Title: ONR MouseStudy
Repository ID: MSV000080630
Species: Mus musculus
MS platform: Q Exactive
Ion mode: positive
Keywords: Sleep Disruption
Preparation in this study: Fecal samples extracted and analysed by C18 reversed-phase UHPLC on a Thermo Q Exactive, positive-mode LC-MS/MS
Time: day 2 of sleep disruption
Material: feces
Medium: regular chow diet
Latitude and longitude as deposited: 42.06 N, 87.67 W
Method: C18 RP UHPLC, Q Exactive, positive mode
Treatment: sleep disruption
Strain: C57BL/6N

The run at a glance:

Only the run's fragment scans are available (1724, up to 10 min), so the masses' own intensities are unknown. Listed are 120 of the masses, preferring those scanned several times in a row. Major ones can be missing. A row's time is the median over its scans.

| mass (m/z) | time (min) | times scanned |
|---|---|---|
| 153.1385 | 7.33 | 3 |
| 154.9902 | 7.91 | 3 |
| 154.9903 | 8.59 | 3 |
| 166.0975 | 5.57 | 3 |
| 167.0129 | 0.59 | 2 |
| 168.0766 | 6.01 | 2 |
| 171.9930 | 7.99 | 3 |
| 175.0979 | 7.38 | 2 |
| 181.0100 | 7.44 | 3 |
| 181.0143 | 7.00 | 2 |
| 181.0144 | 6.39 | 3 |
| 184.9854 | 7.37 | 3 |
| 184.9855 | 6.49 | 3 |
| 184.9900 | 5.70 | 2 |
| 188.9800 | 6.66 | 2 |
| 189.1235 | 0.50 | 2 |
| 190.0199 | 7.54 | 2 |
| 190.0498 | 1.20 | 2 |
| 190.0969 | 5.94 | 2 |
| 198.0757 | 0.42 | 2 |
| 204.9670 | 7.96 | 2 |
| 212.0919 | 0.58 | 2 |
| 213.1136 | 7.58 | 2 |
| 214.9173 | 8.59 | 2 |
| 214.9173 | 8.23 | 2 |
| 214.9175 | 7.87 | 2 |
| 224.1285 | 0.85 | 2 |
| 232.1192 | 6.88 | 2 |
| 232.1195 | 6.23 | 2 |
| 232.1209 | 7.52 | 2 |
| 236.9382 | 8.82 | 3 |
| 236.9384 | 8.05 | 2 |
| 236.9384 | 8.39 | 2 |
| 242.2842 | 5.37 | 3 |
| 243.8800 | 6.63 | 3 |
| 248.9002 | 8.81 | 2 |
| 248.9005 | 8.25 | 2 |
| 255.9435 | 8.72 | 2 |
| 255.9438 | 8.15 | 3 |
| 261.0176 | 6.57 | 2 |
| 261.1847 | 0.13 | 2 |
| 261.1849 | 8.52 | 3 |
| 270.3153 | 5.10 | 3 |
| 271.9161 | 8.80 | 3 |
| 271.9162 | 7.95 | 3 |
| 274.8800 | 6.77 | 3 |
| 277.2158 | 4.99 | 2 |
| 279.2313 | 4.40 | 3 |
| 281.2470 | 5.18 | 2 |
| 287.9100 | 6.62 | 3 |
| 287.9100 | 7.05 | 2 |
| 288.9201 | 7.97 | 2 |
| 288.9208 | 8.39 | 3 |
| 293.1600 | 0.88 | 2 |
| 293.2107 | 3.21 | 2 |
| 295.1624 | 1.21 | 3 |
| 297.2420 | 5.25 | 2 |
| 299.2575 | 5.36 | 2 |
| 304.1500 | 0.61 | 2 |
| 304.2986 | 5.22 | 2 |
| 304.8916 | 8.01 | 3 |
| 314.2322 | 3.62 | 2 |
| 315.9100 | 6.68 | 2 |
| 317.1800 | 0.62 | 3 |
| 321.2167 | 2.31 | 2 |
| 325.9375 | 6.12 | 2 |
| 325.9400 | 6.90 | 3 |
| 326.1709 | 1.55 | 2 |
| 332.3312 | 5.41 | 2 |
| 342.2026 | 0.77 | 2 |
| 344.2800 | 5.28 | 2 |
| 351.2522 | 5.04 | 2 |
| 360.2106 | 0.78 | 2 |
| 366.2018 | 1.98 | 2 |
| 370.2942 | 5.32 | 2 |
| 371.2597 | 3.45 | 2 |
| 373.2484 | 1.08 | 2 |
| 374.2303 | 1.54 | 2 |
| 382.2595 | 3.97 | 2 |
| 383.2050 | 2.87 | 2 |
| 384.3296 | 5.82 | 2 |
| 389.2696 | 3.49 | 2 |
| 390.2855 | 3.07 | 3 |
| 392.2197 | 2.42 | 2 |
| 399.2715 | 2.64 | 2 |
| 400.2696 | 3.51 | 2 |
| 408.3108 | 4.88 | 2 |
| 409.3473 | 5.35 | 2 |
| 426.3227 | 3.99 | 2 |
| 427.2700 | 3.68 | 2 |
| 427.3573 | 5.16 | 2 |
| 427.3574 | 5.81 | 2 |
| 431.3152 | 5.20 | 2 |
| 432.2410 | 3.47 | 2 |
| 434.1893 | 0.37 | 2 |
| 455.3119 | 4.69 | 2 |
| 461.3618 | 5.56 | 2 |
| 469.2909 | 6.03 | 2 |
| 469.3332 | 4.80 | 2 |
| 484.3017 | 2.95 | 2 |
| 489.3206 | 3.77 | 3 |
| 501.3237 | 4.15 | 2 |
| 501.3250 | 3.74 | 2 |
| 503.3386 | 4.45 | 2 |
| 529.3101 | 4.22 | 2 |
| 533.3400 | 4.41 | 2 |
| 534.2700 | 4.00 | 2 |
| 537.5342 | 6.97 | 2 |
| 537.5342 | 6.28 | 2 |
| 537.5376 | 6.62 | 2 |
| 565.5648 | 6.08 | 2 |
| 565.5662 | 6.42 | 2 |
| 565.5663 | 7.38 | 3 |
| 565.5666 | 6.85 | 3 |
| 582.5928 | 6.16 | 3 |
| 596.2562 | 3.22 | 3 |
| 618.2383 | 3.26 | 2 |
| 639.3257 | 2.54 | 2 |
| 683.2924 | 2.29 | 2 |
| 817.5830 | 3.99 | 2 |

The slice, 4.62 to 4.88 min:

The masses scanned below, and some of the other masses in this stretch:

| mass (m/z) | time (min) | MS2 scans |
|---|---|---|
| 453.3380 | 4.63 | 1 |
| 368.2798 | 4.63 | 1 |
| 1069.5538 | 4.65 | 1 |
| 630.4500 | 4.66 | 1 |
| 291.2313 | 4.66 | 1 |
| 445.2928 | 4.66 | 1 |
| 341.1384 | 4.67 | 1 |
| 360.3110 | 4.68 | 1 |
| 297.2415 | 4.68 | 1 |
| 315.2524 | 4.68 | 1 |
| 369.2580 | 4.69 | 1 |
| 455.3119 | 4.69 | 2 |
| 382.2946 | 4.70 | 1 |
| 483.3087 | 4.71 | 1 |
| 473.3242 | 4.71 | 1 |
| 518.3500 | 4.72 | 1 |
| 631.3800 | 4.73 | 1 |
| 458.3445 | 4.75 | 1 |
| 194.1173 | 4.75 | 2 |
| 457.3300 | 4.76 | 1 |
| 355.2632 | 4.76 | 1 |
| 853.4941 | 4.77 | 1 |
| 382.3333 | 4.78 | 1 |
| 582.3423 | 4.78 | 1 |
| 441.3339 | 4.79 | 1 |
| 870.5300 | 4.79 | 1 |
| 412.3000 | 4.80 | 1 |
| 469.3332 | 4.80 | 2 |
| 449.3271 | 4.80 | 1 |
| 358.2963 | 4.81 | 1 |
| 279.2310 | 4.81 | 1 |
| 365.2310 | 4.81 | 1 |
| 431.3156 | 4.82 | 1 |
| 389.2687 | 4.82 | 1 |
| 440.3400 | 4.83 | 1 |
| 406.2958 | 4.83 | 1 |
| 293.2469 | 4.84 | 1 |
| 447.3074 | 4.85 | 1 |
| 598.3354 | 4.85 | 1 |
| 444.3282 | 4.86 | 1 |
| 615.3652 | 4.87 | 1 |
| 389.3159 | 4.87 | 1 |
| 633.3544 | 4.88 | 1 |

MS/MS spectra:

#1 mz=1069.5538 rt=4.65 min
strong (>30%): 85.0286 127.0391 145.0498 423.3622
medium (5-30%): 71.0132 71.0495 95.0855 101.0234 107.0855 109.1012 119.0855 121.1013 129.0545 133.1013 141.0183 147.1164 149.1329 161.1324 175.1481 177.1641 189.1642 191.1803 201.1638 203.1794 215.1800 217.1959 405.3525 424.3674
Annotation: [M+H]+ of C54H84O21; probably Soyasaponin bg, CC1=C(O)C(=O)CC(OC2CC(C)(C)CC3C4=CCC5C6(C)CCC(OC7OC(C(=O)O)C(O)C(O)C7OC7OC(CO)C(O)C(O)C7OC7OC(C)C(O)C(O)C7O)C(C)(CO)C6CCC5(C)C4(C)CCC23C)O1 or a near isomer.
Peak assignments:
71.0132: C3H3O2+
71.0495: C4H7O+
85.0286: C4H5O2+
95.0855: C7H11+
101.0234: C4H5O3+
107.0855: C8H11+
109.1012: C8H13+
119.0855: C9H11+
121.1013: C9H13+
127.0391: C6H7O3+
129.0545: C6H9O3+
133.1013: C10H13+
141.0183: C6H5O4+
145.0498: C6H9O4+
147.1164: C11H15+
149.1329: C11H17+
161.1324: C12H17+
175.1481: C13H19+
177.1641: C13H21+
189.1642: C14H21+
191.1803: C14H23+
201.1638: C15H21+
203.1794: C15H23+
215.1800: C16H23+
217.1959: C16H25+
405.3525: C30H45+
423.3622: C30H47O+
Structure candidates, most likely first:
Soyasaponin bg, CC1=C(O)C(=O)CC(OC2CC(C)(C)CC3C4=CCC5C6(C)CCC(OC7OC(C(=O)O)C(O)C(O)C7OC7OC(CO)C(O)C(O)C7OC7OC(C)C(O)C(O)C7O)C(C)(CO)C6CCC5(C)C4(C)CCC23C)O1 as [M+H]+ 0.21
Primulic acid, CC1OC(OC2C(OC3CCC4(C)C(CCC5(C)C4CC=C4C6CC(C)(C)CCC6(CO)C(O)CC45C)C3(C)C)OC(C(=O)O)C(OC3OC(COC4OC(CO)C(O)C(O)C4O)C(O)C(O)C3O)C2O)C(O)C(O)C1O as [M+H-2H2O]+ 0.03
other 0.76

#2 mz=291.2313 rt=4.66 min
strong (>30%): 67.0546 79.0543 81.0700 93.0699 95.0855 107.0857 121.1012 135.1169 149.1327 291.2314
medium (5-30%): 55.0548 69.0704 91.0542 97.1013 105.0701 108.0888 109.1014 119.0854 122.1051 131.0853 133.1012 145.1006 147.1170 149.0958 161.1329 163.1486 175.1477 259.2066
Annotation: Composition C19H31O2+; not identified further. Likely class: Fatty Acyls.
Peak assignments:
55.0548: C4H7+
67.0546: C5H7+
69.0704: C5H9+
79.0543: C6H7+
81.0700: C6H9+
91.0542: C7H7+
93.0699: C7H9+
95.0855: C7H11+
97.1013: C7H13+
105.0701: C8H9+
107.0857: C8H11+
109.1014: C8H13+
119.0854: C9H11+
121.1012: C9H13+
131.0853: C10H11+
133.1012: C10H13+
135.1169: C10H15+
145.1006: C11H13+
147.1170: C11H15+
149.0958: C10H13O+
149.1327: C11H17+
161.1329: C12H17+
163.1486: C12H19+
175.1477: C13H19+
259.2066: C18H27O+ (CH4O lost)
291.2314: precursor

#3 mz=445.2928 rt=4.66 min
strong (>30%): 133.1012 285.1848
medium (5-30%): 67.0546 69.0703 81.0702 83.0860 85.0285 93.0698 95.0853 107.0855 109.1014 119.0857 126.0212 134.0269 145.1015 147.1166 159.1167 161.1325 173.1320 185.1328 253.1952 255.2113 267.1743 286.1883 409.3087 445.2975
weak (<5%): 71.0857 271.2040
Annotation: Best ion formula, uncertain: C27H41O5+. A better scan would help confirm this.
Peak assignments:
67.0546: C5H7+
69.0703: C5H9+
71.0857: C5H11+
81.0702: C6H9+
83.0860: C6H11+
85.0285: C4H5O2+
93.0698: C7H9+
95.0853: C7H11+
107.0855: C8H11+
109.1014: C8H13+
119.0857: C9H11+
133.1012: C10H13+
145.1015: C11H13+
147.1166: C11H15+
159.1167: C12H15+
161.1325: C12H17+
173.1320: C13H17+
185.1328: C14H17+
253.1952: C19H25+
255.2113: C19H27+
267.1743: C19H23O+
285.1848: C19H25O2+
445.2975: precursor

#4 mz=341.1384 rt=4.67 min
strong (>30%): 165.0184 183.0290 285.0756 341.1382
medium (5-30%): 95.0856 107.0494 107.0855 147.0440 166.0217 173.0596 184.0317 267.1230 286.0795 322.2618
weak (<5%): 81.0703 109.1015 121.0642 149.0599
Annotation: [M+H]+ of C20H20O5; probably 6-Prenylnaringenin, CC(C)=CCc1c(O)cc2c(c1O)C(=O)CC(c1ccc(O)cc1)O2 or a near isomer. Likely class: Flavonoids.
Peak assignments:
81.0703: C6H9+
95.0856: C7H11+
107.0494: C7H7O+
107.0855: C8H11+
109.1015: C8H13+
121.0642: C8H9O+
147.0440: C9H7O2+
149.0599: C9H9O2+
165.0184: C8H5O4+
173.0596: C11H9O2+
183.0290: C8H7O5+
285.0756: C16H13O5+ (C4H8 lost)
341.1382: precursor

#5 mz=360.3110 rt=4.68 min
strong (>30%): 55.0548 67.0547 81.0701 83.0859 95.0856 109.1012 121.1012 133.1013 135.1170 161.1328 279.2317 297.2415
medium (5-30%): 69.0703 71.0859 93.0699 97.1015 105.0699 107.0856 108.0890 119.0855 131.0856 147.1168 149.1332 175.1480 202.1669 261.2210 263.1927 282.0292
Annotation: Likely formula C20H38O4 ([M+NH4]+, ion C20H42NO4+).
Peak assignments:
55.0548: C4H7+
67.0547: C5H7+
69.0703: C5H9+
71.0859: C5H11+
81.0701: C6H9+
83.0859: C6H11+
93.0699: C7H9+
95.0856: C7H11+
97.1015: C7H13+
105.0699: C8H9+
107.0856: C8H11+
109.1012: C8H13+
119.0855: C9H11+
121.1012: C9H13+
131.0856: C10H11+
133.1013: C10H13+
135.1170: C10H15+
147.1168: C11H15+
149.1332: C11H17+
161.1328: C12H17+
175.1480: C13H19+
261.2210: C18H29O+
279.2317: C18H31O2+
297.2415: C18H33O3+

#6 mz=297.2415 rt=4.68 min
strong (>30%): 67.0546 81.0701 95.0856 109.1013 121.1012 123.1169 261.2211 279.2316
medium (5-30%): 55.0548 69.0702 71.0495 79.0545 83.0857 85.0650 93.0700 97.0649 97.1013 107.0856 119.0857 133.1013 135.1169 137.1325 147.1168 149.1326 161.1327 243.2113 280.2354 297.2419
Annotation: Composition C18H33O3+; not identified further.
Peak assignments:
55.0548: C4H7+
67.0546: C5H7+
69.0702: C5H9+
71.0495: C4H7O+
79.0545: C6H7+
81.0701: C6H9+
83.0857: C6H11+
85.0650: C5H9O+
93.0700: C7H9+
95.0856: C7H11+
97.0649: C6H9O+
97.1013: C7H13+
107.0856: C8H11+
109.1013: C8H13+
119.0857: C9H11+
121.1012: C9H13+
123.1169: C9H15+
133.1013: C10H13+
135.1169: C10H15+
137.1325: C10H17+
147.1168: C11H15+
149.1326: C11H17+
161.1327: C12H17+
243.2113: C18H27+ (3 H2O lost)
261.2211: C18H29O+ (2 H2O lost)
279.2316: C18H31O2+ (H2O lost)
297.2419: precursor

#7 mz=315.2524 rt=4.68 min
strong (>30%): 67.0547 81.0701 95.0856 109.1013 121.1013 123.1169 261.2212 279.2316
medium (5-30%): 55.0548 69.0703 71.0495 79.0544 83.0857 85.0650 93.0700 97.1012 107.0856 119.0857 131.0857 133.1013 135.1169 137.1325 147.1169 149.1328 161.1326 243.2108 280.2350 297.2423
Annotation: Composition C18H35O4+; not identified further.
Peak assignments:
55.0548: C4H7+
67.0547: C5H7+
69.0703: C5H9+
71.0495: C4H7O+
79.0544: C6H7+
81.0701: C6H9+
83.0857: C6H11+
85.0650: C5H9O+
93.0700: C7H9+
95.0856: C7H11+
97.1012: C7H13+
107.0856: C8H11+
109.1013: C8H13+
119.0857: C9H11+
121.1013: C9H13+
123.1169: C9H15+
131.0857: C10H11+
133.1013: C10H13+
135.1169: C10H15+
137.1325: C10H17+
147.1169: C11H15+
149.1328: C11H17+
161.1326: C12H17+
243.2108: C18H27+
261.2212: C18H29O+ (3 H2O lost)
279.2316: C18H31O2+ (2 H2O lost)
297.2423: C18H33O3+ (H2O lost)

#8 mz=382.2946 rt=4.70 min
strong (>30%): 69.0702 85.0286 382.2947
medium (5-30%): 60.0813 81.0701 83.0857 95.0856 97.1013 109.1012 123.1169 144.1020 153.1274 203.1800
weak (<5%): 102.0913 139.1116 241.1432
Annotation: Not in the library, but it fragments like CAR 18:2 offset by -42.0470 = -C3H6. (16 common, 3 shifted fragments) Likely C22H39NO4, observed as [M+H]+. Suggests C3H6 fewer (shorter chain). The link is tentative.
Peak assignments:
60.0813: C3H10N+
69.0702: C5H9+
81.0701: C6H9+
83.0857: C6H11+
85.0286: C4H5O2+
95.0856: C7H11+
97.1013: C7H13+
109.1012: C8H13+
123.1169: C9H15+
144.1020: C7H14NO2+
203.1800: C15H23+
382.2947: precursor

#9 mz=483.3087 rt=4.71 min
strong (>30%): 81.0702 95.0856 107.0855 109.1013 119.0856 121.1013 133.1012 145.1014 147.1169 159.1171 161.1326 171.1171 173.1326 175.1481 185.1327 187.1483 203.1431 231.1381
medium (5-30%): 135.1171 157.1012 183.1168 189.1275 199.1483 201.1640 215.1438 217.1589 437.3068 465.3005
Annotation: Level 3: related to the [M+H]+ ion of a known compound, C#CCOC(=O)C1(C)CCC2(C)CCC3(C)C(=C2C1)CC(=O)C1C2(C)CCC(OC(C)=O)C(C)(C)C2CCC13C, with -C5H8 (-68.0626 Da). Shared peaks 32, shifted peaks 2. Ion C30H43O5+, neutral C30H42O5. The scaffold is a hypothesis.
Peak assignments:
81.0702: C6H9+
95.0856: C7H11+
107.0855: C8H11+
109.1013: C8H13+
119.0856: C9H11+
121.1013: C9H13+
133.1012: C10H13+
135.1171: C10H15+
145.1014: C11H13+
147.1169: C11H15+
157.1012: C12H13+
159.1171: C12H15+
161.1326: C12H17+
171.1171: C13H15+
173.1326: C13H17+
175.1481: C13H19+
185.1327: C14H17+
187.1483: C14H19+
199.1483: C15H19+
201.1640: C15H21+
203.1431: C14H19O+
215.1438: C15H19O+
217.1589: C15H21O+

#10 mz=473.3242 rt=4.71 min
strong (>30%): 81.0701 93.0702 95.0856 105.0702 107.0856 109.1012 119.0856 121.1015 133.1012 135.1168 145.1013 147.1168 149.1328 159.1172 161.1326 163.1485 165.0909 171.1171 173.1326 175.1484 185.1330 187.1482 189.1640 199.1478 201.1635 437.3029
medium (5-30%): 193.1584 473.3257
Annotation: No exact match. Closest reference: Asiatic Acid, CC1CCC2(C(=O)O)CCC3(C)C(=CCC4C5(C)CC(O)C(O)C(C)(CO)C5CCC43C)C2C1C ([M+H-H2O]+ 471.3469), shifted by +1.9793 (+O -CH2). (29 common, 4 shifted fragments) Ion formula C29H45O5+. The formula is firmer than the structure.
Peak assignments:
81.0701: C6H9+
93.0702: C7H9+
95.0856: C7H11+
105.0702: C8H9+
107.0856: C8H11+
109.1012: C8H13+
119.0856: C9H11+
121.1015: C9H13+
133.1012: C10H13+
135.1168: C10H15+
145.1013: C11H13+
147.1168: C11H15+
149.1328: C11H17+
159.1172: C12H15+
161.1326: C12H17+
163.1485: C12H19+
171.1171: C13H15+
173.1326: C13H17+
175.1484: C13H19+
187.1482: C14H19+
189.1640: C14H21+
193.1584: C13H21O+
199.1478: C15H19+
201.1635: C15H21+
437.3029: C29H41O3+ (2 H2O lost)
473.3257: precursor

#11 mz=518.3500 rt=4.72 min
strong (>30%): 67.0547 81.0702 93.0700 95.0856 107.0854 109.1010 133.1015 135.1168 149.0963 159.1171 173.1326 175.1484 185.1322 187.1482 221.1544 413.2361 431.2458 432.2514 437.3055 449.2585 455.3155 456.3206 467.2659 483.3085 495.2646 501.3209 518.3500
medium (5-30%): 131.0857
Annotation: Likely formula C30H44O6 ([M+NH4]+, ion C30H48NO6+).
Peak assignments:
67.0547: C5H7+
81.0702: C6H9+
93.0700: C7H9+
95.0856: C7H11+
107.0854: C8H11+
109.1010: C8H13+
131.0857: C10H11+
133.1015: C10H13+
135.1168: C10H15+
149.0963: C10H13O+
159.1171: C12H15+
173.1326: C13H17+
175.1484: C13H19+
185.1322: C14H17+
187.1482: C14H19+
221.1544: C14H21O2+
431.2458: C25H35O6+ (C5H13N lost)
437.3055: C29H41O3+
455.3155: C29H43O4+ (CH5NO2 lost)
483.3085: C30H43O5+ (H2O + NH3 lost)
501.3209: C30H45O6+ (NH3 lost)
518.3500: precursor

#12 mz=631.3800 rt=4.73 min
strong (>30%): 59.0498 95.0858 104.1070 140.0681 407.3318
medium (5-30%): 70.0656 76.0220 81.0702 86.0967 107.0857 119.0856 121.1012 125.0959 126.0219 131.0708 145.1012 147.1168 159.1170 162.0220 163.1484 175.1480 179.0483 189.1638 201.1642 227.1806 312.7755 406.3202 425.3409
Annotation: Small ions: 163.1484 C12H19+, 159.1170 C12H15+, 147.1168 C11H15+, 145.1012 C11H13+, 131.0708 C6H11O3+, 121.1012 C9H13+, 119.0856 C9H11+, 107.0857 C8H11+, 104.1070 C5H14NO+, 95.0858 C7H11+, 86.0967 C5H12N+, 81.0702 C6H9+, 70.0656 C4H8N+, 59.0498 C3H7O+. Commonly read as 104.1070 (choline), though other structures fit. No formula scored well. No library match.

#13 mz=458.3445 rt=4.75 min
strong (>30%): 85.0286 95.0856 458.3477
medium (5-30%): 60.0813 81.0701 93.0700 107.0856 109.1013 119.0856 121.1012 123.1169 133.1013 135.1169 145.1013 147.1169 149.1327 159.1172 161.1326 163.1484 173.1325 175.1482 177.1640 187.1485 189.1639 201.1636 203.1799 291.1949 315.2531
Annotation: Best ion formula, uncertain: C25H48NO6+. A better scan would help confirm this.
Peak assignments:
60.0813: C3H10N+
81.0701: C6H9+
85.0286: C4H5O2+
93.0700: C7H9+
95.0856: C7H11+
107.0856: C8H11+
109.1013: C8H13+
119.0856: C9H11+
121.1012: C9H13+
123.1169: C9H15+
133.1013: C10H13+
135.1169: C10H15+
145.1013: C11H13+
147.1169: C11H15+
149.1327: C11H17+
159.1172: C12H15+
161.1326: C12H17+
163.1484: C12H19+
173.1325: C13H17+
175.1482: C13H19+
177.1640: C13H21+
187.1485: C14H19+
189.1639: C14H21+
201.1636: C15H21+
203.1799: C15H23+
315.2531: C18H35O4+
458.3477: precursor

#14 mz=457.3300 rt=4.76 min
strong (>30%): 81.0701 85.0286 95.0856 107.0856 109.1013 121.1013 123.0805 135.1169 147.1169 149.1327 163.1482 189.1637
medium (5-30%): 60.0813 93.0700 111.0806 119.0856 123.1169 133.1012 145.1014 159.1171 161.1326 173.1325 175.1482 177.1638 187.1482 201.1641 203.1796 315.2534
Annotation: Best ion formula, uncertain: C29H45O4+.
Peak assignments:
81.0701: C6H9+
85.0286: C4H5O2+
93.0700: C7H9+
95.0856: C7H11+
107.0856: C8H11+
109.1013: C8H13+
111.0806: C7H11O+
119.0856: C9H11+
121.1013: C9H13+
123.0805: C8H11O+
123.1169: C9H15+
133.1012: C10H13+
135.1169: C10H15+
145.1014: C11H13+
147.1169: C11H15+
149.1327: C11H17+
159.1171: C12H15+
161.1326: C12H17+
163.1482: C12H19+
173.1325: C13H17+
175.1482: C13H19+
177.1638: C13H21+
187.1482: C14H19+
189.1637: C14H21+
201.1641: C15H21+
203.1796: C15H23+
315.2534: C18H35O4+

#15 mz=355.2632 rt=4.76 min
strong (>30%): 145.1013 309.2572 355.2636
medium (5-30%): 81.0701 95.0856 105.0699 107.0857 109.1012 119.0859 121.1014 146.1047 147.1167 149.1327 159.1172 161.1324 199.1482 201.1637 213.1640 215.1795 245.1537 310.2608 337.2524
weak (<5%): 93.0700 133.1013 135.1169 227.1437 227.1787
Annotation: Composition C24H35O2+; not identified further. Likely class: Steroids and steroid derivatives. May be an in-source fragment.
Peak assignments:
81.0701: C6H9+
93.0700: C7H9+
95.0856: C7H11+
105.0699: C8H9+
107.0857: C8H11+
109.1012: C8H13+
119.0859: C9H11+
121.1014: C9H13+
133.1013: C10H13+
135.1169: C10H15+
145.1013: C11H13+
147.1167: C11H15+
149.1327: C11H17+
159.1172: C12H15+
161.1324: C12H17+
199.1482: C15H19+
201.1637: C15H21+
213.1640: C16H21+
215.1795: C16H23+
227.1437: C16H19O+
227.1787: C17H23+
245.1537: C16H21O2+
309.2572: C23H33+ (CH2O2 lost)
337.2524: C24H33O+ (H2O lost)
355.2636: precursor

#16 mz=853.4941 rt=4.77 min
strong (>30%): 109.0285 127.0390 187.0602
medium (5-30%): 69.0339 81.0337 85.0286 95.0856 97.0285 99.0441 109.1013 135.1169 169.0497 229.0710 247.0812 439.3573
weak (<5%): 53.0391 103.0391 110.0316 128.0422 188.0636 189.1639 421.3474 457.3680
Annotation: Likely formula C45H72O15 ([M+H]+, ion C45H73O15+).
Peak assignments:
53.0391: C4H5+
69.0339: C4H5O+
81.0337: C5H5O+
85.0286: C4H5O2+
95.0856: C7H11+
97.0285: C5H5O2+
99.0441: C5H7O2+
103.0391: C4H7O3+
109.0285: C6H5O2+
109.1013: C8H13+
127.0390: C6H7O3+
135.1169: C10H15+
169.0497: C8H9O4+
187.0602: C8H11O5+
189.1639: C14H21+
229.0710: C10H13O6+
247.0812: C10H15O7+
421.3474: C30H45O+
439.3573: C30H47O2+
457.3680: C30H49O3+

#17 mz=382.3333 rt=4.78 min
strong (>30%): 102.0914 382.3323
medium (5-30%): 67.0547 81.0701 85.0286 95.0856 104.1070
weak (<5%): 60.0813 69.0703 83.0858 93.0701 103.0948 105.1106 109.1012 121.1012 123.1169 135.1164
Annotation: Composition C23H44NO3+; not identified further. Likely class: Fatty Acyls.
Peak assignments:
60.0813: C3H10N+
67.0547: C5H7+
69.0703: C5H9+
81.0701: C6H9+
83.0858: C6H11+
85.0286: C4H5O2+
93.0701: C7H9+
95.0856: C7H11+
102.0914: C5H12NO+
104.1070: C5H14NO+
109.1012: C8H13+
121.1012: C9H13+
123.1169: C9H15+
135.1164: C10H15+
382.3323: precursor

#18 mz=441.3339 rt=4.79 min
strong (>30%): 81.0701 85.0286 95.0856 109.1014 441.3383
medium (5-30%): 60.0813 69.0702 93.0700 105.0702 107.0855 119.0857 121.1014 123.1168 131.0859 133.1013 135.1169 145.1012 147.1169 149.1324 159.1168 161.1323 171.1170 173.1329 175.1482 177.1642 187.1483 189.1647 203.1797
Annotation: Composition C29H45O3+; not identified further.
Peak assignments:
69.0702: C5H9+
81.0701: C6H9+
85.0286: C4H5O2+
93.0700: C7H9+
95.0856: C7H11+
105.0702: C8H9+
107.0855: C8H11+
109.1014: C8H13+
119.0857: C9H11+
121.1014: C9H13+
123.1168: C9H15+
131.0859: C10H11+
133.1013: C10H13+
135.1169: C10H15+
145.1012: C11H13+
147.1169: C11H15+
149.1324: C11H17+
159.1168: C12H15+
161.1323: C12H17+
171.1170: C13H15+
173.1329: C13H17+
175.1482: C13H19+
177.1642: C13H21+
187.1483: C14H19+
189.1647: C14H21+
203.1797: C15H23+
441.3383: precursor

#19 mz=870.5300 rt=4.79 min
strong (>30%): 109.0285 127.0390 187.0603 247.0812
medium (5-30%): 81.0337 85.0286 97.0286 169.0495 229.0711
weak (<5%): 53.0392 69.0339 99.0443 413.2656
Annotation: Small ions: 85.0286 C4H5O2+, 81.0337 C5H5O+. No formula scored well. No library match.

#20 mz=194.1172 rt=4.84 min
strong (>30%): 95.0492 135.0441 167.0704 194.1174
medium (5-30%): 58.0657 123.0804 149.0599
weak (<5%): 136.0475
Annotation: Likely formula C11H15NO2 ([M+H]+, ion C11H16NO2+).
Peak assignments:
58.0657: C3H8N+
95.0492: C6H7O+ (C5H9NO lost)
123.0804: C8H11O+ (C3H5NO lost)
135.0441: C8H7O2+ (C3H9N lost)
149.0599: C9H9O2+ (C2H7N lost)
194.1174: precursor

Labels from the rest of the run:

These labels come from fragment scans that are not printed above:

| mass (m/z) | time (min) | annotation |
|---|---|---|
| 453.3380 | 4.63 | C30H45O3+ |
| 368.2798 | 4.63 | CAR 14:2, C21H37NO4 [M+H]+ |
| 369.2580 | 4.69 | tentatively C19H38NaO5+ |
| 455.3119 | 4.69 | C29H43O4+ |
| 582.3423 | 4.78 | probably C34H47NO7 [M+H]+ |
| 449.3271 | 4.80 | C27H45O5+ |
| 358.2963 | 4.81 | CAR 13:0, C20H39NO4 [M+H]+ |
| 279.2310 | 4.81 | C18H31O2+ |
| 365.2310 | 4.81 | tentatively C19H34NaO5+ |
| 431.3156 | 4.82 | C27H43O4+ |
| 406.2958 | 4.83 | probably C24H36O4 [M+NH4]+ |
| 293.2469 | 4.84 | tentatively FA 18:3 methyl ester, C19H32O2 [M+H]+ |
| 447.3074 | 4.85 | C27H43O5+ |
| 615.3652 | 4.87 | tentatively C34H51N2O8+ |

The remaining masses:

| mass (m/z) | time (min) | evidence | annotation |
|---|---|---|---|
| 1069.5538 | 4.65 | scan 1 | likely Soyasaponin bg or an isomer, C54H84O21 [M+H]+ |
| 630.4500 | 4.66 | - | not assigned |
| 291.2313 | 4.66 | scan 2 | C19H31O2+ |
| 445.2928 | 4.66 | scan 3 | tentatively C27H41O5+ |
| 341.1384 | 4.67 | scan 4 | likely 6-Prenylnaringenin or an isomer, C20H20O5 [M+H]+ |
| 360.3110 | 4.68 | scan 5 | probably C20H38O4 [M+NH4]+ |
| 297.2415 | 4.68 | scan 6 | C18H33O3+ |
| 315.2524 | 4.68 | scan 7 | C18H35O4+ |
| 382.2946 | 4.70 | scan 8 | probably C22H39NO4 [M+H]+ |
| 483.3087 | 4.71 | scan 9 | probably C30H42O5 [M+H]+ |
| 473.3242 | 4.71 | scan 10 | C29H45O5+ |
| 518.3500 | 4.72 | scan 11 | probably C30H44O6 [M+NH4]+ |
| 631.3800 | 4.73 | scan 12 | not assigned |
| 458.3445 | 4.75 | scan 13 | tentatively C25H48NO6+ |
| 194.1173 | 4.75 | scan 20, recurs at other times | probably C11H15NO2 [M+H]+ (perhaps background, or a peak's tail) |
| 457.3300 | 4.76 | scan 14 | tentatively C29H45O4+ |
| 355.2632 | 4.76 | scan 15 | C24H35O2+ |
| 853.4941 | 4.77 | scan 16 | probably C45H72O15 [M+H]+ |
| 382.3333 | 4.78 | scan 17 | C23H44NO3+ |
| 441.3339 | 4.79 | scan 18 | C29H45O3+ |
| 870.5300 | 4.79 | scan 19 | not assigned |
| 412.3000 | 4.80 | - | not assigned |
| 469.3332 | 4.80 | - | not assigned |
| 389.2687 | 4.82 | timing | probably [M+H]+ of the molecule that gives 406.2958 (C24H36O4) |
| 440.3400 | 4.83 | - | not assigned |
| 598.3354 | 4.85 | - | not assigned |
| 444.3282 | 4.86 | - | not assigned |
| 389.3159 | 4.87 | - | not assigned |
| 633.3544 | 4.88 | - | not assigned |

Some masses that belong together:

- At 4.83 min, 2 masses probably come from one molecule, C24H36O4: 406.2958 [M+NH4]+ and 389.2687 [M+H]+.